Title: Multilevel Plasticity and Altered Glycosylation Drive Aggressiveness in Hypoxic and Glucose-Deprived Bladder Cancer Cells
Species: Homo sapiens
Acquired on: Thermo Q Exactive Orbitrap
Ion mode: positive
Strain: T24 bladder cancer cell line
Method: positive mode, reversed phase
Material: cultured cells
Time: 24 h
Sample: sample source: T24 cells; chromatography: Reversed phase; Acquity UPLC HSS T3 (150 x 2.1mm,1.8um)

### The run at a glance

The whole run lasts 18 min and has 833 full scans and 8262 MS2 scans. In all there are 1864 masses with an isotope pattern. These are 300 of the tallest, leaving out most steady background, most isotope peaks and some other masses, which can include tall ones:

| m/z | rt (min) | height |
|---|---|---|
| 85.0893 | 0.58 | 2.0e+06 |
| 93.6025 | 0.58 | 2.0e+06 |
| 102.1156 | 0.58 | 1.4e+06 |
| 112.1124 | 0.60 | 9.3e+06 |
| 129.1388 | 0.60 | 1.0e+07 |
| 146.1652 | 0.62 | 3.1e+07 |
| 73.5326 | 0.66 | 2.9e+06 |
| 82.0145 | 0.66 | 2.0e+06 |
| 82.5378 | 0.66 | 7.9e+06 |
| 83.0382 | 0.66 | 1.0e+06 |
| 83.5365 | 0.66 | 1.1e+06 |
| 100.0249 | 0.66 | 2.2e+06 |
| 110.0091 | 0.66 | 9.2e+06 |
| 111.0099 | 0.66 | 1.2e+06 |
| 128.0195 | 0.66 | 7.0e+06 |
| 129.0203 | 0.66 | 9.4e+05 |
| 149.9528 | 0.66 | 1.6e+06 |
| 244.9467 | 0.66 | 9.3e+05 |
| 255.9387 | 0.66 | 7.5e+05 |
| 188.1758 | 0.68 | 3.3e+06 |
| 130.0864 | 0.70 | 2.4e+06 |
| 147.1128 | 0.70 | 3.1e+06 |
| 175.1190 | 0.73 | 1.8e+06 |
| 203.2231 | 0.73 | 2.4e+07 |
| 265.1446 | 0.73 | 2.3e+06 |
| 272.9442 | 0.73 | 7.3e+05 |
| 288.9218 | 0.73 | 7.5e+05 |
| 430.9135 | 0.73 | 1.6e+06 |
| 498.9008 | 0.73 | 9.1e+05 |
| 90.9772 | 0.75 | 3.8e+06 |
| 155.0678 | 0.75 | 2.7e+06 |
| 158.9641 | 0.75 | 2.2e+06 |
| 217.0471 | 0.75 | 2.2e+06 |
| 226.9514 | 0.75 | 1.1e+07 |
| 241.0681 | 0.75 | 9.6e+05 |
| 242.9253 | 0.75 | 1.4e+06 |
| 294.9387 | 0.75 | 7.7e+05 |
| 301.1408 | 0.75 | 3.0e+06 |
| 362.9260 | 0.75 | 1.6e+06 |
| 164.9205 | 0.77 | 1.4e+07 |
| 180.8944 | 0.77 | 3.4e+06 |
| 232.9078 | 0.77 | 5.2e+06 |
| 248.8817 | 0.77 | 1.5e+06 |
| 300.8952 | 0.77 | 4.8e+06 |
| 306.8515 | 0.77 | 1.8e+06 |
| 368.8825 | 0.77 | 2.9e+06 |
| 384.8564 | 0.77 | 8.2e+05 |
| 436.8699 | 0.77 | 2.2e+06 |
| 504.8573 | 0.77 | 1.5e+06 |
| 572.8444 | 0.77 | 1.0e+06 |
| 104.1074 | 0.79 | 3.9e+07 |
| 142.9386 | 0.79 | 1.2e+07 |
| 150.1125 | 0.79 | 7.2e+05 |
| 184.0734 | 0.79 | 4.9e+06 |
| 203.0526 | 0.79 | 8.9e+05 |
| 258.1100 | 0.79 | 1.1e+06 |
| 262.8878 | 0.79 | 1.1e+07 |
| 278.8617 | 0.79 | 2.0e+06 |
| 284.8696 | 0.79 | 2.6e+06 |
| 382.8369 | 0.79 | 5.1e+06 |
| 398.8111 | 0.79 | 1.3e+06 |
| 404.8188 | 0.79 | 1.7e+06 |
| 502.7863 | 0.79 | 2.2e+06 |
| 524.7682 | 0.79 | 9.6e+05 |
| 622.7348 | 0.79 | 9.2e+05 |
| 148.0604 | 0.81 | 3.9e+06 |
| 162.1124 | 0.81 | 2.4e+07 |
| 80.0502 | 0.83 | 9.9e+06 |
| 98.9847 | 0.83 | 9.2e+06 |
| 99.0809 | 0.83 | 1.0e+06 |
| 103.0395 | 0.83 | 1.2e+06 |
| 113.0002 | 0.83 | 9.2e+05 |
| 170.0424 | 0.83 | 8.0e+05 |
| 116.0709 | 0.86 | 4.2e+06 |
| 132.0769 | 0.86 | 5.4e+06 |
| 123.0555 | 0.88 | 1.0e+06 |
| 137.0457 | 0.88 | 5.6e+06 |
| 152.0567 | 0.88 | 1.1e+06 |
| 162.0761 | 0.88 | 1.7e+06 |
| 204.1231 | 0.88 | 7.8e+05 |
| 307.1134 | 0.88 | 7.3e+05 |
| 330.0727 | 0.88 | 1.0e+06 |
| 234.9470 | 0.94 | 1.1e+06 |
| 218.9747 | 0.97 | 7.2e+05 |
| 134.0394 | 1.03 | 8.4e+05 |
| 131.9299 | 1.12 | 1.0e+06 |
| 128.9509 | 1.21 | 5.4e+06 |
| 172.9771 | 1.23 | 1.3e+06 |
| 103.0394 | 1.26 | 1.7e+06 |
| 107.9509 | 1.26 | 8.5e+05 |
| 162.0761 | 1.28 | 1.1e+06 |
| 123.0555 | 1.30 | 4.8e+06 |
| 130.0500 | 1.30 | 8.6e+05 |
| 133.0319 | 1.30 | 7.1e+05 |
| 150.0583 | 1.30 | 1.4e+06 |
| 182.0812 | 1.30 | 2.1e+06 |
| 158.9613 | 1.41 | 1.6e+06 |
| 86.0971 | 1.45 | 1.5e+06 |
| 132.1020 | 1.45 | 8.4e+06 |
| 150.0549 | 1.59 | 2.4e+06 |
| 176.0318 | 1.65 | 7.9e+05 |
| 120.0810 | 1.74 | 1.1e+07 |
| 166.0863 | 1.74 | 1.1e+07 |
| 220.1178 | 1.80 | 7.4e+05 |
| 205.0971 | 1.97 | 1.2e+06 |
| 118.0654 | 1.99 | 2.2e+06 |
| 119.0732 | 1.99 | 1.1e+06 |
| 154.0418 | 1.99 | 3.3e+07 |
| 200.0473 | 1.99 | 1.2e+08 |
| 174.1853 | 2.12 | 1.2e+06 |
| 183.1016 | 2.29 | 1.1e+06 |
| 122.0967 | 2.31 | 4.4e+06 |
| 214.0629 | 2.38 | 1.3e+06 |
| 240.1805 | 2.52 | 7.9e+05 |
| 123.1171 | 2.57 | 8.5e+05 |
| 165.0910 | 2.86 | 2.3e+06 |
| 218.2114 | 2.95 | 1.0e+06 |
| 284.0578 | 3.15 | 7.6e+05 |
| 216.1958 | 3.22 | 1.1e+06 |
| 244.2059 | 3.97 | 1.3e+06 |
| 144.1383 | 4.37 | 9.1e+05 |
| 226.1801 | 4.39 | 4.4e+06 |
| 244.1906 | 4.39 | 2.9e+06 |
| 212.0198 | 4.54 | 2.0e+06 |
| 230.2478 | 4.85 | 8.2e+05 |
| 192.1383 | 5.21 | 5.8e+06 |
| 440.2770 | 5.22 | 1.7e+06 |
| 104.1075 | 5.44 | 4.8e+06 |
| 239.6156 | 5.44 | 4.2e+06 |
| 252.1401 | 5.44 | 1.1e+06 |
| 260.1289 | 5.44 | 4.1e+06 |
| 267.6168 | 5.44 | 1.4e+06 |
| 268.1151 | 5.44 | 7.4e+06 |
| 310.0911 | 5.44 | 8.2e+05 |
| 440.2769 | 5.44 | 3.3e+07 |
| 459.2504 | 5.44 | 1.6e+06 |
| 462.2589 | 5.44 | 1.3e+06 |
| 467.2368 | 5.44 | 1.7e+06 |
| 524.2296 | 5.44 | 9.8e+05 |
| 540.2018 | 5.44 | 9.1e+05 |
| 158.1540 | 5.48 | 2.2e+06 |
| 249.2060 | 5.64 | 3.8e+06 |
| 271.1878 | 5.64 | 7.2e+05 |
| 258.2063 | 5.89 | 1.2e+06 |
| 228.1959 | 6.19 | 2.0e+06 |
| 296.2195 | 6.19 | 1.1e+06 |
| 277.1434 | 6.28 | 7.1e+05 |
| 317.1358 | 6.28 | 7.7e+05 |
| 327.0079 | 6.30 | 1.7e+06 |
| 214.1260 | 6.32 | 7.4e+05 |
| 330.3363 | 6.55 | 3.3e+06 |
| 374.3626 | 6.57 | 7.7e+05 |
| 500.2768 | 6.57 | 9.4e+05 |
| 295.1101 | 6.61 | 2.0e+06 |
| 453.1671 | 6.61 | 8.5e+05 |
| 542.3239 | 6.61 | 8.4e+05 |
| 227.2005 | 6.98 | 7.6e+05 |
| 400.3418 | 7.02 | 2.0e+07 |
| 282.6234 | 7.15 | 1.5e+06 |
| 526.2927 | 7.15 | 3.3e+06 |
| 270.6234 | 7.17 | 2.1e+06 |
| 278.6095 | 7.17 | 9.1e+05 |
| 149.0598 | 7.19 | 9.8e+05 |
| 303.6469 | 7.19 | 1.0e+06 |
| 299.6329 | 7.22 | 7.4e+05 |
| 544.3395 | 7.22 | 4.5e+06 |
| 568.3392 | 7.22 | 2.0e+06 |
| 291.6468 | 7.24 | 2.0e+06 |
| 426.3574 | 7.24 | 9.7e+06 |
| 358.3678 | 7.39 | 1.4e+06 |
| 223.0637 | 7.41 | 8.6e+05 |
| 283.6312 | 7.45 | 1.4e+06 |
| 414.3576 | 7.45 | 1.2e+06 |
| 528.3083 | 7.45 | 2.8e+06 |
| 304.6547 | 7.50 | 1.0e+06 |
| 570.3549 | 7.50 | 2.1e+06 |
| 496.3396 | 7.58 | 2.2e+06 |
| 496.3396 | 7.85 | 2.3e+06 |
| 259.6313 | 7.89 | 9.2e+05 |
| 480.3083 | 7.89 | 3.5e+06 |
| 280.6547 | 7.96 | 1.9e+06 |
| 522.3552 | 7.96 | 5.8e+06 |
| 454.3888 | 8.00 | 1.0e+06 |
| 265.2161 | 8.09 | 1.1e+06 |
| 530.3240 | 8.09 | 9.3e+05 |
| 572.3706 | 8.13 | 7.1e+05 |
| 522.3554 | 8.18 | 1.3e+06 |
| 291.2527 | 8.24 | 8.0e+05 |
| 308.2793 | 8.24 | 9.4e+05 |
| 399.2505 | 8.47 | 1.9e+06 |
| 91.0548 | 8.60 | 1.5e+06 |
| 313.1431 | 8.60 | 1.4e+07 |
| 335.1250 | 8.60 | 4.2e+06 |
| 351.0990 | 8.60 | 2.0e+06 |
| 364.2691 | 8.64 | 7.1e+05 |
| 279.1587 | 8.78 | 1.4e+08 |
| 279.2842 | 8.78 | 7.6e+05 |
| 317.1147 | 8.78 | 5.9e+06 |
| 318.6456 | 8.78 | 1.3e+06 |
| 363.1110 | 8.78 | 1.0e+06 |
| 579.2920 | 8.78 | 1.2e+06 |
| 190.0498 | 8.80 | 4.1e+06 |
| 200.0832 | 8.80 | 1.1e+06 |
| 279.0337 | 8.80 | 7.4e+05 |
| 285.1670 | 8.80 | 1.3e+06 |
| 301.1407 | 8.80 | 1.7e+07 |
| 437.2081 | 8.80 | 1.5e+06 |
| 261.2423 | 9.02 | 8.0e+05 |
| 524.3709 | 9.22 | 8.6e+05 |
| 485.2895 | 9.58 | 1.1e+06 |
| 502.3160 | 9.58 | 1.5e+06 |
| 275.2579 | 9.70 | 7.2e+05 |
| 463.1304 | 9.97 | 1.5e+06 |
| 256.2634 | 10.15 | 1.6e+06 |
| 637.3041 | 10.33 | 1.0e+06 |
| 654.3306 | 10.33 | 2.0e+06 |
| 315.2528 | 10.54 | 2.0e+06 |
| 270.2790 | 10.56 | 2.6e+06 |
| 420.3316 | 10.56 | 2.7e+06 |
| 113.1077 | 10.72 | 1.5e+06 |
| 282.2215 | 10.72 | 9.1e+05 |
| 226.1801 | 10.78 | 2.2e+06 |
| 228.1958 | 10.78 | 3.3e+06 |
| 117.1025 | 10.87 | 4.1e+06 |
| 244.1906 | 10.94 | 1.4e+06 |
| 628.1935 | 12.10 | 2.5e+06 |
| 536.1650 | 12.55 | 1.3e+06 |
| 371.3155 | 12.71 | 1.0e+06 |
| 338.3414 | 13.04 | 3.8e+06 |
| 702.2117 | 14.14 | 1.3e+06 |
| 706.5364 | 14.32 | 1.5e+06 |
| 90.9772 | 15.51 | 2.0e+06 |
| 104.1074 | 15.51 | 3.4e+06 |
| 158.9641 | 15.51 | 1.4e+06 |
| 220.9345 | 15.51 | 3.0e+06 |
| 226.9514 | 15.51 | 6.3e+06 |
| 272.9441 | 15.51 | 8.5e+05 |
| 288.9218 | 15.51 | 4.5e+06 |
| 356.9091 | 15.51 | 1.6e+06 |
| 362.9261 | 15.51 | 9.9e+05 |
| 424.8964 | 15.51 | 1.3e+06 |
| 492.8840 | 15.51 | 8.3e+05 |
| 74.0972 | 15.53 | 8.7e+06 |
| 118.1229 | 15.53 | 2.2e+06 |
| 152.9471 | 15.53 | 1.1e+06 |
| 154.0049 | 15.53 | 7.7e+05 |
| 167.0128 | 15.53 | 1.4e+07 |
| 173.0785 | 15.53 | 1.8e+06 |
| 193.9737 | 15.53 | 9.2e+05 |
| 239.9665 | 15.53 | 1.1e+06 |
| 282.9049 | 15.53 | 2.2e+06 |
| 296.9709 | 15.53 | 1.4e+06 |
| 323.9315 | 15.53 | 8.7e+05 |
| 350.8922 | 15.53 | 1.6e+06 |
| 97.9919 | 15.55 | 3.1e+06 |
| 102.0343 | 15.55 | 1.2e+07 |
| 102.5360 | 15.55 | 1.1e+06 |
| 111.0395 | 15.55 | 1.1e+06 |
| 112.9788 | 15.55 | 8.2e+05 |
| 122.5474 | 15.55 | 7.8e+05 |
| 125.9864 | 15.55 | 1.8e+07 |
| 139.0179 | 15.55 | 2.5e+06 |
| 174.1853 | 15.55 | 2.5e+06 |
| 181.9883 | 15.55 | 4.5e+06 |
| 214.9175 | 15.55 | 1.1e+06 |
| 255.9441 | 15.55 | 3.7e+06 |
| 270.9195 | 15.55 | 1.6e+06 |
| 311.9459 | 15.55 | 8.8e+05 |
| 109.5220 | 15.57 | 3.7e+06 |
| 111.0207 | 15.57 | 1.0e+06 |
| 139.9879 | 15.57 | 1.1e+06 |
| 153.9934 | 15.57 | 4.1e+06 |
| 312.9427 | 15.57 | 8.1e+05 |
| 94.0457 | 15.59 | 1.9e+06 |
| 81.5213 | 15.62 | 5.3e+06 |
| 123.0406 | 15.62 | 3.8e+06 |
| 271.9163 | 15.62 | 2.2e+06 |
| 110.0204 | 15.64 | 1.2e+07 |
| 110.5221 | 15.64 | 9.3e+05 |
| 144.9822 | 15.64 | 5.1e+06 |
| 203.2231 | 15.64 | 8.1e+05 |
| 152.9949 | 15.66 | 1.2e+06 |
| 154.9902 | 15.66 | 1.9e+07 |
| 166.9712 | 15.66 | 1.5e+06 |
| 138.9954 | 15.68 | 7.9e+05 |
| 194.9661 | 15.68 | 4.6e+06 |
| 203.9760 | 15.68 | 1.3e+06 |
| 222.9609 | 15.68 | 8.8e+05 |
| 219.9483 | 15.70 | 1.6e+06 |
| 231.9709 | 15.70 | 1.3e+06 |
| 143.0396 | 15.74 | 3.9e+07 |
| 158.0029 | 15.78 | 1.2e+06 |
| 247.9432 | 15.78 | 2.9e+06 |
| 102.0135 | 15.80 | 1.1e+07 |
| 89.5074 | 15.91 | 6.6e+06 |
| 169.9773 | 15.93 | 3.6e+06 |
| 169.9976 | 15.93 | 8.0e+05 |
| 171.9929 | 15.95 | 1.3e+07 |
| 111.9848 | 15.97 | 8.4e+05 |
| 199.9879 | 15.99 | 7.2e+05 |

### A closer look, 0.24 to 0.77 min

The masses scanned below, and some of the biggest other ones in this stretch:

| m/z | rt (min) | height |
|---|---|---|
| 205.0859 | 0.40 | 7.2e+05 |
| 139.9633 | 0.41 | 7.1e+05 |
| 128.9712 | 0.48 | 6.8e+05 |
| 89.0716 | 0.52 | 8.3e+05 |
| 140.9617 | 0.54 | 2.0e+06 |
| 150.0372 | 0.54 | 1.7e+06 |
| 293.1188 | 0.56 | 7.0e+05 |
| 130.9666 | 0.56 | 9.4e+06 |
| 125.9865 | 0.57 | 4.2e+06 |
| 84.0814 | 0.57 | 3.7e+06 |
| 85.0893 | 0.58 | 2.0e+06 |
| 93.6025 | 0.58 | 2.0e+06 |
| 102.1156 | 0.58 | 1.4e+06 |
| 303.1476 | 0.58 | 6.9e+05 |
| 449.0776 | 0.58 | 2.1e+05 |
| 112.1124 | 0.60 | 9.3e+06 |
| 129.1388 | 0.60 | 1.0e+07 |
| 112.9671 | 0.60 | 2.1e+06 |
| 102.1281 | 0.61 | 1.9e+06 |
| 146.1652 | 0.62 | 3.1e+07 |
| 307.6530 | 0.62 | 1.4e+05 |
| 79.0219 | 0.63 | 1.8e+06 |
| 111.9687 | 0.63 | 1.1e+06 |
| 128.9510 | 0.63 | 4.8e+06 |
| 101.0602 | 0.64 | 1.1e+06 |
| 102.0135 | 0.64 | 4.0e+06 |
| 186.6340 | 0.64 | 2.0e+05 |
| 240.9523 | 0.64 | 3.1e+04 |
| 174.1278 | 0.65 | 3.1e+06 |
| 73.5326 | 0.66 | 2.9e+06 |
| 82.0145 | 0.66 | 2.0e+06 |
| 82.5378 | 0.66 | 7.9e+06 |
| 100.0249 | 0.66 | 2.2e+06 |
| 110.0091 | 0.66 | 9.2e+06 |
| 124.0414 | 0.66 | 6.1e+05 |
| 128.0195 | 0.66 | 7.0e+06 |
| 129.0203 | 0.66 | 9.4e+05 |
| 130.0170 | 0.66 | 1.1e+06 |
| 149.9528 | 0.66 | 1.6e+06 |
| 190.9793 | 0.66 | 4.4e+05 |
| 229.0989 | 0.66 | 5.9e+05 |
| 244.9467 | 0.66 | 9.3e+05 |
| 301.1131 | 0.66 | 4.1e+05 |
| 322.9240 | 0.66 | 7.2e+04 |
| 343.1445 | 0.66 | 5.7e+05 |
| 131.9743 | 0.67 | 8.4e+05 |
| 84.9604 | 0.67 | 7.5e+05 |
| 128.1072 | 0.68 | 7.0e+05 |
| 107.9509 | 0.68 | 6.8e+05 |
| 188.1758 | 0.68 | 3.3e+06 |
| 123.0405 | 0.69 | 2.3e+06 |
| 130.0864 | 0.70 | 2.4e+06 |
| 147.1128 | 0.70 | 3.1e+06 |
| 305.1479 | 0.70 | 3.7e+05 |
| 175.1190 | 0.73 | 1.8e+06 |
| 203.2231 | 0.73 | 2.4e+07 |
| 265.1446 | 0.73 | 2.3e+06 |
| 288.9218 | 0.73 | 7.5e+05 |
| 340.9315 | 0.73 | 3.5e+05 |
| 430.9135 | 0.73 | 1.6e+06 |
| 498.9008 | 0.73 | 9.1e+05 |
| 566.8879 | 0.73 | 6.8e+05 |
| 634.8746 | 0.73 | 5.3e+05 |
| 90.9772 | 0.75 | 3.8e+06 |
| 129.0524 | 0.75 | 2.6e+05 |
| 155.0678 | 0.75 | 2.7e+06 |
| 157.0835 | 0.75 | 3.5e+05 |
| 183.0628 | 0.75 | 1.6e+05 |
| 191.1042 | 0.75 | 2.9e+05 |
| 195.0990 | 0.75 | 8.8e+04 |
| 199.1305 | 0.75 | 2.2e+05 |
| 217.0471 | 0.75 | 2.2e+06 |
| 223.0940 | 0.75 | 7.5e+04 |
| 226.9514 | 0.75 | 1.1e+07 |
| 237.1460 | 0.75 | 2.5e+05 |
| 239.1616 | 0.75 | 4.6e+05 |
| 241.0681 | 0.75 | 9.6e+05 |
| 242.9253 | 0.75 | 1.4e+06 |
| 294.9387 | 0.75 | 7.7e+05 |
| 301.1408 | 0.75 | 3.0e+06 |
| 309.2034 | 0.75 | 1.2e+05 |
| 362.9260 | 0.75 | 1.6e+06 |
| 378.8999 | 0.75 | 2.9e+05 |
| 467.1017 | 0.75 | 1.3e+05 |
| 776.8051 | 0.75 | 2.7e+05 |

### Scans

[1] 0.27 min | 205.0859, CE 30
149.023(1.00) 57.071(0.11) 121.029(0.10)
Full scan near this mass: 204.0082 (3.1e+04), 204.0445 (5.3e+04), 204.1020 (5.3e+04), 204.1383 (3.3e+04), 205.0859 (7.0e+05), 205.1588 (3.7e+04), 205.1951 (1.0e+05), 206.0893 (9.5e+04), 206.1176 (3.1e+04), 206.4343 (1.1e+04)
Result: Composition C12H13O3+; not identified further. Estimated probability 1.00. Class: Benzene and substituted derivatives.
Peak assignments: 149.023 C8H5O3+ (loss of C4H8); 121.029 C7H5O2+ (loss of C5H8O); 57.071 C4H9+

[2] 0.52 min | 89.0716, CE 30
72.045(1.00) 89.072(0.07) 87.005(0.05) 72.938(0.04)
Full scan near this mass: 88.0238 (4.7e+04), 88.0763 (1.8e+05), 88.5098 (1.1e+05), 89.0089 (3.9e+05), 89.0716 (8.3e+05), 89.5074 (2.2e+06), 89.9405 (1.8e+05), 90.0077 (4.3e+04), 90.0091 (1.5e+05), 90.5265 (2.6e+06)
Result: Ion C3H9N2O+, likely [M+H]+ of C3H8N2O; structure open. Estimated probability 0.79. The spectrum may be mixed.
Peak assignments: 89.072 precursor; 72.045 C3H6NO+ (loss of NH3)
Candidates for C3H8N2O [M+H]+, with the chance of each: 1,1-Dimethylurea, CN(C)C(N)=O: 7%; beta-alaninamide, NCCC(N)=O: 7%; none of these: 86%

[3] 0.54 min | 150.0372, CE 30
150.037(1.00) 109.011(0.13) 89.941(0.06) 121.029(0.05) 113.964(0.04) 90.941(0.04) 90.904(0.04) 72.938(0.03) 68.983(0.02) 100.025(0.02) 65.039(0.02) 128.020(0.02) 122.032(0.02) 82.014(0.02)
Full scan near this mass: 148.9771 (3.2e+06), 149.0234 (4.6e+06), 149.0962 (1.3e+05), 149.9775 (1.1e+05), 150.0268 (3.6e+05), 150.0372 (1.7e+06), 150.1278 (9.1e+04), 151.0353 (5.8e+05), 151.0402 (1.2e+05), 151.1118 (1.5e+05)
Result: Composition C8H8NS+; not identified further.

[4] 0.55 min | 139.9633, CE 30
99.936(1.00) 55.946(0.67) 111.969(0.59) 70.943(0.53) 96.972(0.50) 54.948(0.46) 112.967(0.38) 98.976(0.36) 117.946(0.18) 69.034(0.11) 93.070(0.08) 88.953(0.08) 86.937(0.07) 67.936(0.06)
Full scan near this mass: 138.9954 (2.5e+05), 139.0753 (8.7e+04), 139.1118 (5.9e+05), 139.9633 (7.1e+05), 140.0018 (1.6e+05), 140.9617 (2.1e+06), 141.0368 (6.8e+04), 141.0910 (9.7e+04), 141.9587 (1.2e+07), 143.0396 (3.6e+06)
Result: Likely inorganic or metal-containing ion. Estimated probability 0.80.

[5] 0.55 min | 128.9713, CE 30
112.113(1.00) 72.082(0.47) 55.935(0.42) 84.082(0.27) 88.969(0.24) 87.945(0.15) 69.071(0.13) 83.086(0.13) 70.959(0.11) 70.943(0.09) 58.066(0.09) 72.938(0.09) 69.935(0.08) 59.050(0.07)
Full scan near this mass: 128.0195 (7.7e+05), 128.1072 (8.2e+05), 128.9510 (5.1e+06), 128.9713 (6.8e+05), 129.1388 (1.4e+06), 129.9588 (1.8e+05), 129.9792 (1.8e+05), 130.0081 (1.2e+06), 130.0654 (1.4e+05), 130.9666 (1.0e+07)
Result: No annotation. The spectrum may be mixed.

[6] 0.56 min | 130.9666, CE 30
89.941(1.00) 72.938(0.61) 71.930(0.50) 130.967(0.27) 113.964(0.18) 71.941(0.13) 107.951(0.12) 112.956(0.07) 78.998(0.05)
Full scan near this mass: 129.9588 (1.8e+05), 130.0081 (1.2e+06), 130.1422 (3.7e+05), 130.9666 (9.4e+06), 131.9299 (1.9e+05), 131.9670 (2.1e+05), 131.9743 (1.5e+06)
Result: Likely inorganic or metal-containing ion. Estimated probability 0.80.

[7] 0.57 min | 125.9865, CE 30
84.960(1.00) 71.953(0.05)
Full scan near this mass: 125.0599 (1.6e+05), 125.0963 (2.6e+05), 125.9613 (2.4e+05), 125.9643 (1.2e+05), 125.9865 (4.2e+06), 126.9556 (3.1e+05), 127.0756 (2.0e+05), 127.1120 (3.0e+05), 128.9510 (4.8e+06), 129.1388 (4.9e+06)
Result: Likely inorganic or metal-containing ion. Estimated probability 0.65.

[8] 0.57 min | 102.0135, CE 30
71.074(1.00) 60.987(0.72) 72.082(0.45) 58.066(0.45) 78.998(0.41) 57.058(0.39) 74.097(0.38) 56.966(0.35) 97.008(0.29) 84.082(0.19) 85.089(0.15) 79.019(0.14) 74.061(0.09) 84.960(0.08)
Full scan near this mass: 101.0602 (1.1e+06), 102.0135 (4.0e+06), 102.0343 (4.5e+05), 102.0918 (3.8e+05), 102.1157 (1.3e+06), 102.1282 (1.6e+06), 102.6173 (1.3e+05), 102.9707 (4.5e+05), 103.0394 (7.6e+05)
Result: Unassigned. The spectrum may be mixed.

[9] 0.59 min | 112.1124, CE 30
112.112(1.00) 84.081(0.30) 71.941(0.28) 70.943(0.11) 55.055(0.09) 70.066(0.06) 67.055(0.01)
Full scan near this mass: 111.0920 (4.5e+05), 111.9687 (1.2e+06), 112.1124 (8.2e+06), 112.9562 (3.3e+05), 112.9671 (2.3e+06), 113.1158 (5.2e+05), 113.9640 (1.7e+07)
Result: Tentative composition C7H14N+. This ion alone may not settle the call. Estimated probability 0.59.
Peak assignments: 112.112 precursor; 84.081 C5H10N+ (loss of C2H4); 70.066 C4H8N+ (loss of C3H6); 67.055 C5H7+ (loss of C2H7N); 55.055 C4H7+ (loss of C3H7N)

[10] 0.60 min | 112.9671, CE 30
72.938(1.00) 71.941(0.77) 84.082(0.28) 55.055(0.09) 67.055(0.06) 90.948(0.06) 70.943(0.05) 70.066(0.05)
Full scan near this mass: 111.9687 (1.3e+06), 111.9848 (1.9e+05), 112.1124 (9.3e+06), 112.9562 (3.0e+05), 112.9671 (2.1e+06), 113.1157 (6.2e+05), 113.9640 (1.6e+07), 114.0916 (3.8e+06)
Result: Likely inorganic or metal-containing ion. Estimated probability 0.80.

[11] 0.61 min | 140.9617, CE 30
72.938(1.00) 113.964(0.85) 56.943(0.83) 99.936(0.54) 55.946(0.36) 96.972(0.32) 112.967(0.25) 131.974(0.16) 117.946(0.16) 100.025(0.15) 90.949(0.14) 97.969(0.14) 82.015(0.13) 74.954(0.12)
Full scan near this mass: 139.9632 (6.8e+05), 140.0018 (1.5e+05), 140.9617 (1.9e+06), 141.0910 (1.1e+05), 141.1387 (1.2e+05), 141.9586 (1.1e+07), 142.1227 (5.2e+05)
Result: Likely inorganic or metal-containing ion. Estimated probability 0.80.

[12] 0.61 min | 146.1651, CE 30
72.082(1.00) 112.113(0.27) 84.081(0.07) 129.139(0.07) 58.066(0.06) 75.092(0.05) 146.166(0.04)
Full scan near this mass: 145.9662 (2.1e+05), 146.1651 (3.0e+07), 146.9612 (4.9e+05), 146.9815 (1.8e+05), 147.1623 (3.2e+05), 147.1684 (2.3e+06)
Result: Neutral formula C7H19N3 ([M+H]+); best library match spermidine, SMILES NCCCCNCCCN. Stereochemistry is not determined.
Peak assignments: 146.166 precursor; 129.139 C7H17N2+ (loss of NH3); 75.092 C3H11N2+ (loss of C4H9N); 72.082 C4H10N+ (piece *CCCCN); 58.066 C3H8N+ (loss of C4H12N2)

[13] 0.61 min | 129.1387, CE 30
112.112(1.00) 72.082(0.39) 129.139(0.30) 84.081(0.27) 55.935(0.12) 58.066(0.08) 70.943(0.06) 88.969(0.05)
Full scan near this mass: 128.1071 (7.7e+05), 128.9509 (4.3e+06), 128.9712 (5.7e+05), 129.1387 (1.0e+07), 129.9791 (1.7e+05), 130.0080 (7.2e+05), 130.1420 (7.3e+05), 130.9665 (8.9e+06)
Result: Elutes with scan 12, and the two masses fit one molecule, C7H19N3, as [M+H]+ there and [M+H-NH3]+ here. The ion is then C7H17N2+.
Peak assignments: 129.139 precursor; 112.112 C7H14N+ (loss of NH3); 84.081 C5H10N+ (loss of C2H7N); 72.082 C4H10N+ (loss of C3H7N); 58.066 C3H8N+ (loss of C4H9N)

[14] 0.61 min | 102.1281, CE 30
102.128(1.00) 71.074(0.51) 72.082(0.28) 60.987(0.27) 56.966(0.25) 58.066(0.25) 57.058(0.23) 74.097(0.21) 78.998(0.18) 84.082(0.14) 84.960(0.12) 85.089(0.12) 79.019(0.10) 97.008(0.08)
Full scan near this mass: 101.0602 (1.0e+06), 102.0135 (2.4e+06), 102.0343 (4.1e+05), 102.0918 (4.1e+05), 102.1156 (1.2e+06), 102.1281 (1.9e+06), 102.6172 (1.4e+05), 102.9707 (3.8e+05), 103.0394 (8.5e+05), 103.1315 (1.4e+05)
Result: Tentative composition C6H16N+. This scan alone may not settle the call. The spectrum may be mixed.

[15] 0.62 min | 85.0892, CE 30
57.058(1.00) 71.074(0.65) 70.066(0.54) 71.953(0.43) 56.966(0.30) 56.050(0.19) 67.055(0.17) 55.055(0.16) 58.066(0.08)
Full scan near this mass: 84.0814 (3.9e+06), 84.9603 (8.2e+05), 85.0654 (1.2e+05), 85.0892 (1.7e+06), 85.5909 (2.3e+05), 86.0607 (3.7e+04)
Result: Precursor loses C2H4 to 57.058. Fragments with one fitting formula: 70.066 C4H8N+, 58.066 C3H8N+, 56.050 C3H6N+, 55.055 C4H7+. Often a marker: 70.066 (proline immonium); isomers are possible.

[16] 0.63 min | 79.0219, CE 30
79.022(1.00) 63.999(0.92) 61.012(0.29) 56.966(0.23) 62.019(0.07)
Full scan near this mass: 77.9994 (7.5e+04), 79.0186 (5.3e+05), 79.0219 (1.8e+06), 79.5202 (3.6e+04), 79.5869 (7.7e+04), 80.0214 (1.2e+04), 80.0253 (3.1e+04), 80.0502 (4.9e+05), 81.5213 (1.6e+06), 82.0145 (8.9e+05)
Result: Tentative composition C2H7OS+. Estimated probability 0.90.
Peak assignments: 79.022 precursor; 61.012 C2H5S+ (loss of H2O)
Candidates for C2H6OS [M+H]+, with the chance of each: Dimethyl sulfoxide, C[S+](C)[O-]: 40%; 2-Mercaptoethanol, OCCS: 4%; none of these: 56%

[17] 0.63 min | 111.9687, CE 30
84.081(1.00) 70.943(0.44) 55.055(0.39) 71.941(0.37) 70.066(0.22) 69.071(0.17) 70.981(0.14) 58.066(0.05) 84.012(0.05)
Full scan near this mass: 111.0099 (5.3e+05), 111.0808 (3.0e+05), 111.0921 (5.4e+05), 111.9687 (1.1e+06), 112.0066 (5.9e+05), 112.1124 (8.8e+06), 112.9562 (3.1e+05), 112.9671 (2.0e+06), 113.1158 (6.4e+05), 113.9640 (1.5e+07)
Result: Not annotated. The spectrum may be mixed.

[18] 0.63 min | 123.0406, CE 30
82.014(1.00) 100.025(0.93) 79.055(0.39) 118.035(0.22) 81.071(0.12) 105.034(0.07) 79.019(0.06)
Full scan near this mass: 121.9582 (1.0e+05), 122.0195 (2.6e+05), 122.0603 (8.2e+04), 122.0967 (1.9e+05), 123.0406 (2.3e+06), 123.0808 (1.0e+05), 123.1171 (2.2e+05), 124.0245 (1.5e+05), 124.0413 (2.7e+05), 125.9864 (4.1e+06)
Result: Reads as magnesium adduct ion (MgC4H7N2O+). Estimated probability 0.75.

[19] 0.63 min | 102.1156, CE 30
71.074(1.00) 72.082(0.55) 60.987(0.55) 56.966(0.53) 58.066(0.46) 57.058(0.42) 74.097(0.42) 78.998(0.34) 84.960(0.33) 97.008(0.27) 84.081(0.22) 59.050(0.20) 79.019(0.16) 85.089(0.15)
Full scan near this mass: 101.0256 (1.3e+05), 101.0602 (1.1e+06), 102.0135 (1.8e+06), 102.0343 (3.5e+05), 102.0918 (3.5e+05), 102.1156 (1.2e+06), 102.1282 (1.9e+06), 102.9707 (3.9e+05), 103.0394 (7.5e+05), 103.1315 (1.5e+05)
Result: Precursor loses CH5N to 71.074, C2H7N to 57.058. Fragments with one fitting formula: 74.097 C4H12N+, 72.082 C4H10N+, 58.066 C3H8N+. The spectrum may be mixed.

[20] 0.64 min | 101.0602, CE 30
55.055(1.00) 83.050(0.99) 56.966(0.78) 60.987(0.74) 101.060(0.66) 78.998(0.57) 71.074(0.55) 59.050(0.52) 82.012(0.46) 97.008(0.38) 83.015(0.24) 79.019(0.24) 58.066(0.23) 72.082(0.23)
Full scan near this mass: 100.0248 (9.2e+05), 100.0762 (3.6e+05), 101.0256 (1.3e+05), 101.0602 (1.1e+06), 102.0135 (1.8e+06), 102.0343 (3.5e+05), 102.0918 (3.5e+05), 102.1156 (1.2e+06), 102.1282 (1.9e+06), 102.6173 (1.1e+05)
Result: Precursor loses H2O to 83.050, C2H2O to 59.050, CH2O2 to 55.055. Fragments with one fitting formula: 83.050 C5H7O+, 59.050 C3H7O+.

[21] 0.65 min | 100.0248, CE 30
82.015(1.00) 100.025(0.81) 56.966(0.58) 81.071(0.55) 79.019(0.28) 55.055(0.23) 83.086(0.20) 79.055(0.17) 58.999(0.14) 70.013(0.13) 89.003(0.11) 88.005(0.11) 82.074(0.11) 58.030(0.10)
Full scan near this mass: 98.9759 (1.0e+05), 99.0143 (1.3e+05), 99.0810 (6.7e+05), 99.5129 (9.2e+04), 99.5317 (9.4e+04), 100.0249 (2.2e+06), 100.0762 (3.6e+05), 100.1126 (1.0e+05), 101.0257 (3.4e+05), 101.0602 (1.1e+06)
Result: Precursor loses H2O to 82.015.

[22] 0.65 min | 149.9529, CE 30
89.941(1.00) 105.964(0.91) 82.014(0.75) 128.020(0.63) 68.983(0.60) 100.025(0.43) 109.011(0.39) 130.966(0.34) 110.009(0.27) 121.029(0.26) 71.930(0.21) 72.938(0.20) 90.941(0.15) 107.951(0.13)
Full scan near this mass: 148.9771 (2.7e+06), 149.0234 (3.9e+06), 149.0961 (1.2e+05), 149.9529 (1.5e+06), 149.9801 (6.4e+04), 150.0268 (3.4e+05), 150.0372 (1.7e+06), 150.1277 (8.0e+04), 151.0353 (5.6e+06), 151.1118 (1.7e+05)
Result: Precursor loses CO2 to 105.964. The spectrum may be mixed.

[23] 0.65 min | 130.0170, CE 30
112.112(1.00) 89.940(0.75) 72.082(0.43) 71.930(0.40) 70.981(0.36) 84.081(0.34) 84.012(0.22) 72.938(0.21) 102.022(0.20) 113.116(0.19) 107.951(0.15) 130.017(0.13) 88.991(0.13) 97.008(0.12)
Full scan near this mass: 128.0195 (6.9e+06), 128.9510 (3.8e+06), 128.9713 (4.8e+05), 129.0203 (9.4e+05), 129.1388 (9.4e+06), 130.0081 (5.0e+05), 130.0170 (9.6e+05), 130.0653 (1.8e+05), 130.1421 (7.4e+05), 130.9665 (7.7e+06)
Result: Unknown. The spectrum may be mixed.

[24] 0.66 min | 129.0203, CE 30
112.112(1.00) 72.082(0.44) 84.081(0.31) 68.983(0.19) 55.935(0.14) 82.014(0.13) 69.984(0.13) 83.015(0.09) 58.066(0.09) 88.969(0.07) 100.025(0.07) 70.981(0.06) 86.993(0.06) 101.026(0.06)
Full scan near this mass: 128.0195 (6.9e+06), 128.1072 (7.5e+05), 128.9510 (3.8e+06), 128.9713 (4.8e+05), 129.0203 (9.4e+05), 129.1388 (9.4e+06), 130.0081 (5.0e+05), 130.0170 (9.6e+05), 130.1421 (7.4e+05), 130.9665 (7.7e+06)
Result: No annotation. The spectrum may be mixed.

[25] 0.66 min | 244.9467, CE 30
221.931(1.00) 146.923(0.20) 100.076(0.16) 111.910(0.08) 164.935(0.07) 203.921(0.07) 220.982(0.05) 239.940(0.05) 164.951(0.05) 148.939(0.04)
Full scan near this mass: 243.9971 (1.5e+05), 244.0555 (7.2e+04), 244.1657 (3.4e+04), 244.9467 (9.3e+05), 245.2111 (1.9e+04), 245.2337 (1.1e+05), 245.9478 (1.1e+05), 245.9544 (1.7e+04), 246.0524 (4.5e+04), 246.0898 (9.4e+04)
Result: Likely inorganic or metal-containing ion. Estimated probability 0.80.

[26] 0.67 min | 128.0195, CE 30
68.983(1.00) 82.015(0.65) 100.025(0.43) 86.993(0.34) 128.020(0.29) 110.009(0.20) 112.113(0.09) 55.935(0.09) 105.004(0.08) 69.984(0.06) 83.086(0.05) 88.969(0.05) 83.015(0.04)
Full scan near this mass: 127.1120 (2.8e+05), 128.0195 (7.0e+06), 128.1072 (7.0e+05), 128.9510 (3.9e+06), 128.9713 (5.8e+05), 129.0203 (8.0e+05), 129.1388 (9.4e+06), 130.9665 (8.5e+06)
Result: Reads as magnesium adduct ion (MgC3H6NO3+). Estimated probability 0.56.

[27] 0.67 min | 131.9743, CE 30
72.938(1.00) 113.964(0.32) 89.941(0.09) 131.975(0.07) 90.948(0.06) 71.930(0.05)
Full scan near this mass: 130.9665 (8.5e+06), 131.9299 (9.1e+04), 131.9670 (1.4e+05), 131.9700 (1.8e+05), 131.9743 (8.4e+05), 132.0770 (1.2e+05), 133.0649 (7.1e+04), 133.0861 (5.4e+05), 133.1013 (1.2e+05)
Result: Likely inorganic or metal-containing ion. Estimated probability 0.80.

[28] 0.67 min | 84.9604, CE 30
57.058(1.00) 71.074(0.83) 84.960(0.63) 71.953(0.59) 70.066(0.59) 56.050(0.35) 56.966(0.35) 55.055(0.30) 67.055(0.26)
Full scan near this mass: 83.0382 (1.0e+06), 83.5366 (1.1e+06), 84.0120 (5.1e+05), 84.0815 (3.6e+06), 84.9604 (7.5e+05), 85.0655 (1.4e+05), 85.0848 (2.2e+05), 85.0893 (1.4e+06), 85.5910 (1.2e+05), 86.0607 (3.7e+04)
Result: Likely inorganic or metal-containing ion. This scan alone may not settle the call. Estimated probability 0.78. The spectrum may be mixed.

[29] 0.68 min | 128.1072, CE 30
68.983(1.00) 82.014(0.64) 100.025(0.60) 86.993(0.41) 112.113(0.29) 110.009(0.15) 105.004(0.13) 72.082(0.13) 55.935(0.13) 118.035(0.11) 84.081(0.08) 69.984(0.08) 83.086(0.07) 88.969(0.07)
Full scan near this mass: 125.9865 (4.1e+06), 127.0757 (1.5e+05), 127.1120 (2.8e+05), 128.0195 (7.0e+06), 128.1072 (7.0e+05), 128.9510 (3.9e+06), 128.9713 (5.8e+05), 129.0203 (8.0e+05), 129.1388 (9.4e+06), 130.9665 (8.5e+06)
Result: Composition C7H14NO+; not identified further. This scan alone may not settle the call. Much of the strong signal is not assigned to this ion. The spectrum may be mixed.

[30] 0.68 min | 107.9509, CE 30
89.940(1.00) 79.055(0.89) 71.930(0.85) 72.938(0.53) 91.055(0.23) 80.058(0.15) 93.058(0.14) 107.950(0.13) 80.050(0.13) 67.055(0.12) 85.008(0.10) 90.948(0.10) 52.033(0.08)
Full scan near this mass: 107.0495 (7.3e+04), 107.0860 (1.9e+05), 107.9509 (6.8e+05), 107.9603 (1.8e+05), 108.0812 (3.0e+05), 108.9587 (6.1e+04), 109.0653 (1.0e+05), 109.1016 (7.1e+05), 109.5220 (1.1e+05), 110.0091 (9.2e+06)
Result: Reads as iron adduct ion (FeH4O3+). Estimated probability 0.97.

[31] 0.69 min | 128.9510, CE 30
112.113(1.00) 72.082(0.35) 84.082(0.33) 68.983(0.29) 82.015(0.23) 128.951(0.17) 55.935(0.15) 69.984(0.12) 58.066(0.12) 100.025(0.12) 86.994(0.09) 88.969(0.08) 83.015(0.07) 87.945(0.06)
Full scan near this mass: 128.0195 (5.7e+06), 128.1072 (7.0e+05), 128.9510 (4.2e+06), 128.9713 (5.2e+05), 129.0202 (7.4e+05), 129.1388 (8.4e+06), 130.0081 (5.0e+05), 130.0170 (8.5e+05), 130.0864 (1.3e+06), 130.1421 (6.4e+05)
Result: No confident match or formula. The spectrum may be mixed.

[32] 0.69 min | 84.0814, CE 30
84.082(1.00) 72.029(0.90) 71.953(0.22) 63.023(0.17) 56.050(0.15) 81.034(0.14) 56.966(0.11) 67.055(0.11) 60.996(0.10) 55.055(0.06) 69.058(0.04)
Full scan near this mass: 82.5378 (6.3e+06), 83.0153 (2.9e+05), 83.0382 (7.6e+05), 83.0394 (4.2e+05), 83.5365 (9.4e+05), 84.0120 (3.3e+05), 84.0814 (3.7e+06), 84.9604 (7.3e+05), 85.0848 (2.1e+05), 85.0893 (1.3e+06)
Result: Precursor loses NH3 to 67.055, C2H4 to 56.050. Fragments with one fitting formula: 67.055 C5H7+, 55.055 C4H7+.

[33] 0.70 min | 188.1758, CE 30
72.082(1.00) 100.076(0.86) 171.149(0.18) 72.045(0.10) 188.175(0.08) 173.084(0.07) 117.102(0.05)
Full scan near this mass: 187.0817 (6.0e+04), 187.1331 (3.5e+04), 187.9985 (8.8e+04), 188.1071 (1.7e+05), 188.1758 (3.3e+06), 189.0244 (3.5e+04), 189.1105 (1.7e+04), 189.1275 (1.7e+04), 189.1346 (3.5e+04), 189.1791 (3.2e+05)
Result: [M+H]+ of N1-Acetylspermidine (C9H21N3O); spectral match. CC(=O)NCCCNCCCCN.
Peak assignments: 188.175 precursor; 117.102 C5H13N2O+ (piece *NCCCNC(C)=O); 100.076 C5H10NO+ (piece *CCCNC(C)=O); 72.082 C4H10N+ (piece *CCCCN); 72.045 C3H6NO+

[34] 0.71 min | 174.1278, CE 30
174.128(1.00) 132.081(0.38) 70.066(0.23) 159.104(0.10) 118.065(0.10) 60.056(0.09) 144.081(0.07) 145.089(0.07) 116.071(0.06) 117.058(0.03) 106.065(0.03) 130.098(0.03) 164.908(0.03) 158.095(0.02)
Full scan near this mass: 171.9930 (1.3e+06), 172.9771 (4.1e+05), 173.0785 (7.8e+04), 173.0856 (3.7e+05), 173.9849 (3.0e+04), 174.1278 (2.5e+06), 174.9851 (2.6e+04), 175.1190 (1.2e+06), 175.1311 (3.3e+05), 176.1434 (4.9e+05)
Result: Composition C12H16N+; not identified further. Estimated probability 0.99.
Peak assignments: 174.128 precursor; 159.104 C11H13N+•; 145.089 C10H11N+•; 144.081 C10H10N+ (loss of C2H6); 132.081 C9H10N+ (loss of C3H6); 118.065 C8H8N+ (loss of C4H8); 106.065 C7H8N+ (loss of C5H8); 70.066 C4H8N+
Candidates for C12H15N [M+H]+, with the chance of each: 2,2,4-Trimethyl-1,2-dihydroquinoline, CC1=CC(C)(C)Nc2ccccc21: 33%; none of these: 67%

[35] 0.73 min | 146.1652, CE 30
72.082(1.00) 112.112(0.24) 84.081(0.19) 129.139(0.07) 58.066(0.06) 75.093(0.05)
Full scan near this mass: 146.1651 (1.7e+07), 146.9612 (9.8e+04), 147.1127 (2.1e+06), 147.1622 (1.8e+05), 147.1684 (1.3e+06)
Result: spermidine, C7H19N3, [M+H]+, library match (level 2). SMILES NCCCCNCCCN. Belongs to Organic nitrogen compounds / Organonitrogen compounds.
Peak assignments: 129.139 C7H17N2+ (loss of NH3); 75.093 C3H11N2+ (loss of C4H9N); 72.082 C4H10N+ (piece *CCCCN); 58.066 C3H8N+ (loss of C4H12N2)

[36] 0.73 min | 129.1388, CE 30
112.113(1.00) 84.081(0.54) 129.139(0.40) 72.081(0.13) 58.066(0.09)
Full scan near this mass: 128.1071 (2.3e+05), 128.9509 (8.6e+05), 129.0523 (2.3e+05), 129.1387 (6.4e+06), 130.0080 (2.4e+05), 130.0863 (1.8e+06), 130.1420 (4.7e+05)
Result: Appears at about the same time as scan 12, and together they fit one molecule, C7H19N3, as [M+H]+ there and [M+H-NH3]+ here. That would make the ion C7H17N2+.
Peak assignments: 129.139 precursor; 112.113 C7H14N+ (loss of NH3); 84.081 C5H10N+ (loss of C2H7N); 72.081 C4H10N+ (loss of C3H7N); 58.066 C3H8N+ (loss of C4H9N)

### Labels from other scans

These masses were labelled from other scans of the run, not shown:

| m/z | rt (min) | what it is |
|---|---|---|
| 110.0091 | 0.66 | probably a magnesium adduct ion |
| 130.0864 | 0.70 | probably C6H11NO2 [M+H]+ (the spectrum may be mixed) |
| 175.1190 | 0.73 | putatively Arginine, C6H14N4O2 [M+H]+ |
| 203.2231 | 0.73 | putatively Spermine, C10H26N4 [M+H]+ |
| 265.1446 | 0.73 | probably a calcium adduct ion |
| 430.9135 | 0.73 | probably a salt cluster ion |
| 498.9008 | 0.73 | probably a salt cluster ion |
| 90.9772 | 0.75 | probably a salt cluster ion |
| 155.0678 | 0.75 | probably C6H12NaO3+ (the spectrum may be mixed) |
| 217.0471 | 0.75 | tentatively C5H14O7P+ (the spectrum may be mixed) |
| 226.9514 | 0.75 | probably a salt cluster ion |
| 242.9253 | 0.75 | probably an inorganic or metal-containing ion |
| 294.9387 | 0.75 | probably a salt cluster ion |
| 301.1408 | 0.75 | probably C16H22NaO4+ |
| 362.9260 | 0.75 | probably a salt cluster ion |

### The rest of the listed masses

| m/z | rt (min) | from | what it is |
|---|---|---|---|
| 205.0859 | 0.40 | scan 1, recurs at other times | C12H13O3+ (perhaps background, or a peak's tail) |
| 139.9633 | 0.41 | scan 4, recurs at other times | probably an inorganic or metal-containing ion (perhaps background, or a peak's tail) |
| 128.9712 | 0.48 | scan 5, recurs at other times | not assigned (perhaps background, or a peak's tail) |
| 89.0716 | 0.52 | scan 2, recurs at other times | probably C3H8N2O [M+H]+ (the spectrum may be mixed) (perhaps background, or a peak's tail) |
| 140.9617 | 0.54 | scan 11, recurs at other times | probably an inorganic or metal-containing ion (perhaps background, or a peak's tail) |
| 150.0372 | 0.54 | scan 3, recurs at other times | probably C8H8NS+ (perhaps background, or a peak's tail) |
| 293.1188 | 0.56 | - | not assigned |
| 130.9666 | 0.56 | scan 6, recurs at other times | probably an inorganic or metal-containing ion (perhaps background, or a peak's tail) |
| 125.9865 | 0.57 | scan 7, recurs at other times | probably an inorganic or metal-containing ion (perhaps background, or a peak's tail) |
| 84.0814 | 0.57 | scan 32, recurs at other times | not assigned (perhaps background, or a peak's tail) |
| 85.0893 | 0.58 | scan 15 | not assigned |
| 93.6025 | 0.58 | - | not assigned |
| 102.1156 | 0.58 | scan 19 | not assigned |
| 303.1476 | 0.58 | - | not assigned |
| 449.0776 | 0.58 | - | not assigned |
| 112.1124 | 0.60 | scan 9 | tentatively C7H14N+ |
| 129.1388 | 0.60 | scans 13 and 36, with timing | probably [M+H-NH3]+ of the molecule that gives 146.1652 (putatively spermidine) |
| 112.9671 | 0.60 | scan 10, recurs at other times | probably an inorganic or metal-containing ion (perhaps background, or a peak's tail) |
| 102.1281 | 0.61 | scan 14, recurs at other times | tentatively C6H16N+ (the spectrum may be mixed) (perhaps background, or a peak's tail) |
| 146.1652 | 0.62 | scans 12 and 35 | putatively spermidine, C7H19N3 [M+H]+ |
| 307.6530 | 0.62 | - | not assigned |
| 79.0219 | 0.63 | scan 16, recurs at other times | tentatively C2H7OS+ (perhaps background, or a peak's tail) |
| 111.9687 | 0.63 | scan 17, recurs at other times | not assigned (perhaps background, or a peak's tail) |
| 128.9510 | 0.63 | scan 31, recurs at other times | not assigned (perhaps background, or a peak's tail) |
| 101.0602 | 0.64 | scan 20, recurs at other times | not assigned (perhaps background, or a peak's tail) |
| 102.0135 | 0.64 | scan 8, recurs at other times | not assigned (perhaps background, or a peak's tail) |
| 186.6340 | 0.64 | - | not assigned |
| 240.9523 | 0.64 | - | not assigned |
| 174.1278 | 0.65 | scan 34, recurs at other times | C12H16N+ (perhaps background, or a peak's tail) |
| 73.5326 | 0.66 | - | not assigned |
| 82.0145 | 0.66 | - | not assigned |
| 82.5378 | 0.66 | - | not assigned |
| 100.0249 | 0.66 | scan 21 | not assigned |
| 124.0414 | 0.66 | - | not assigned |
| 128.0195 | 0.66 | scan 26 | probably a magnesium adduct ion |
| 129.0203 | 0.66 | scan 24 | not assigned |
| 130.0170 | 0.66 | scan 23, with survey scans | probably an isotope peak of 128.0195 |
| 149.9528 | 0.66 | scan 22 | not assigned |
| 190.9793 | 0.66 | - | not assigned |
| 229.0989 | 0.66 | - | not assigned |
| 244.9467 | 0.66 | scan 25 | probably an inorganic or metal-containing ion |
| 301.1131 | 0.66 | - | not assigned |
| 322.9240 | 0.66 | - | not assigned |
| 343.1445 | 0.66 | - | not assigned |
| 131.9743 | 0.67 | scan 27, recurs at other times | probably an inorganic or metal-containing ion (perhaps background, or a peak's tail) |
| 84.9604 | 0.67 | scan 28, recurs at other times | probably an inorganic or metal-containing ion (perhaps background, or a peak's tail) |
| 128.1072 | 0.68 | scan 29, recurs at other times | probably C7H14NO+ (the spectrum may be mixed) (perhaps background, or a peak's tail) |
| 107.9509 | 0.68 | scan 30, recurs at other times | probably an iron adduct ion (perhaps background, or a peak's tail) |
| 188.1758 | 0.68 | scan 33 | putatively N1-Acetylspermidine, C9H21N3O [M+H]+ |
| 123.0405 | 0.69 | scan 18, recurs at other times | probably a magnesium adduct ion (perhaps background, or a peak's tail) |
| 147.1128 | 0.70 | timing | probably [M+NH4]+ of the molecule that gives 130.0864 (C6H11NO2) |
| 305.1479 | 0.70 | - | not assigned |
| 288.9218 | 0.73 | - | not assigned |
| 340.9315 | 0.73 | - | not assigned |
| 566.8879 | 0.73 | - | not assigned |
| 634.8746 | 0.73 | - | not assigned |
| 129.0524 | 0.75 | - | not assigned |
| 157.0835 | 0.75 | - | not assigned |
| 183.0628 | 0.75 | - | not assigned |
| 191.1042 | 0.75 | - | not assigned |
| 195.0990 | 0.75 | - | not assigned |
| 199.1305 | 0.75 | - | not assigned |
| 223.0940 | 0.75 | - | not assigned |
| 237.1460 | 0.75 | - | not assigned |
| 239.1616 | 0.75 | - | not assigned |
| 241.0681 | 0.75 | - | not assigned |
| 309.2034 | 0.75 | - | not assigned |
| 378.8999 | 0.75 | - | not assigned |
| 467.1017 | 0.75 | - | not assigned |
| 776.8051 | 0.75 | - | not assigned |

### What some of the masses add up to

- At 0.62 min, 2 masses probably come from one molecule, putatively spermidine (C7H19N3): 146.1652 [M+H]+ and 129.1388 [M+H-NH3]+.
- At 0.70 min, 2 masses probably come from one molecule, C6H11NO2: 130.0864 [M+H]+ and 147.1128 [M+NH4]+.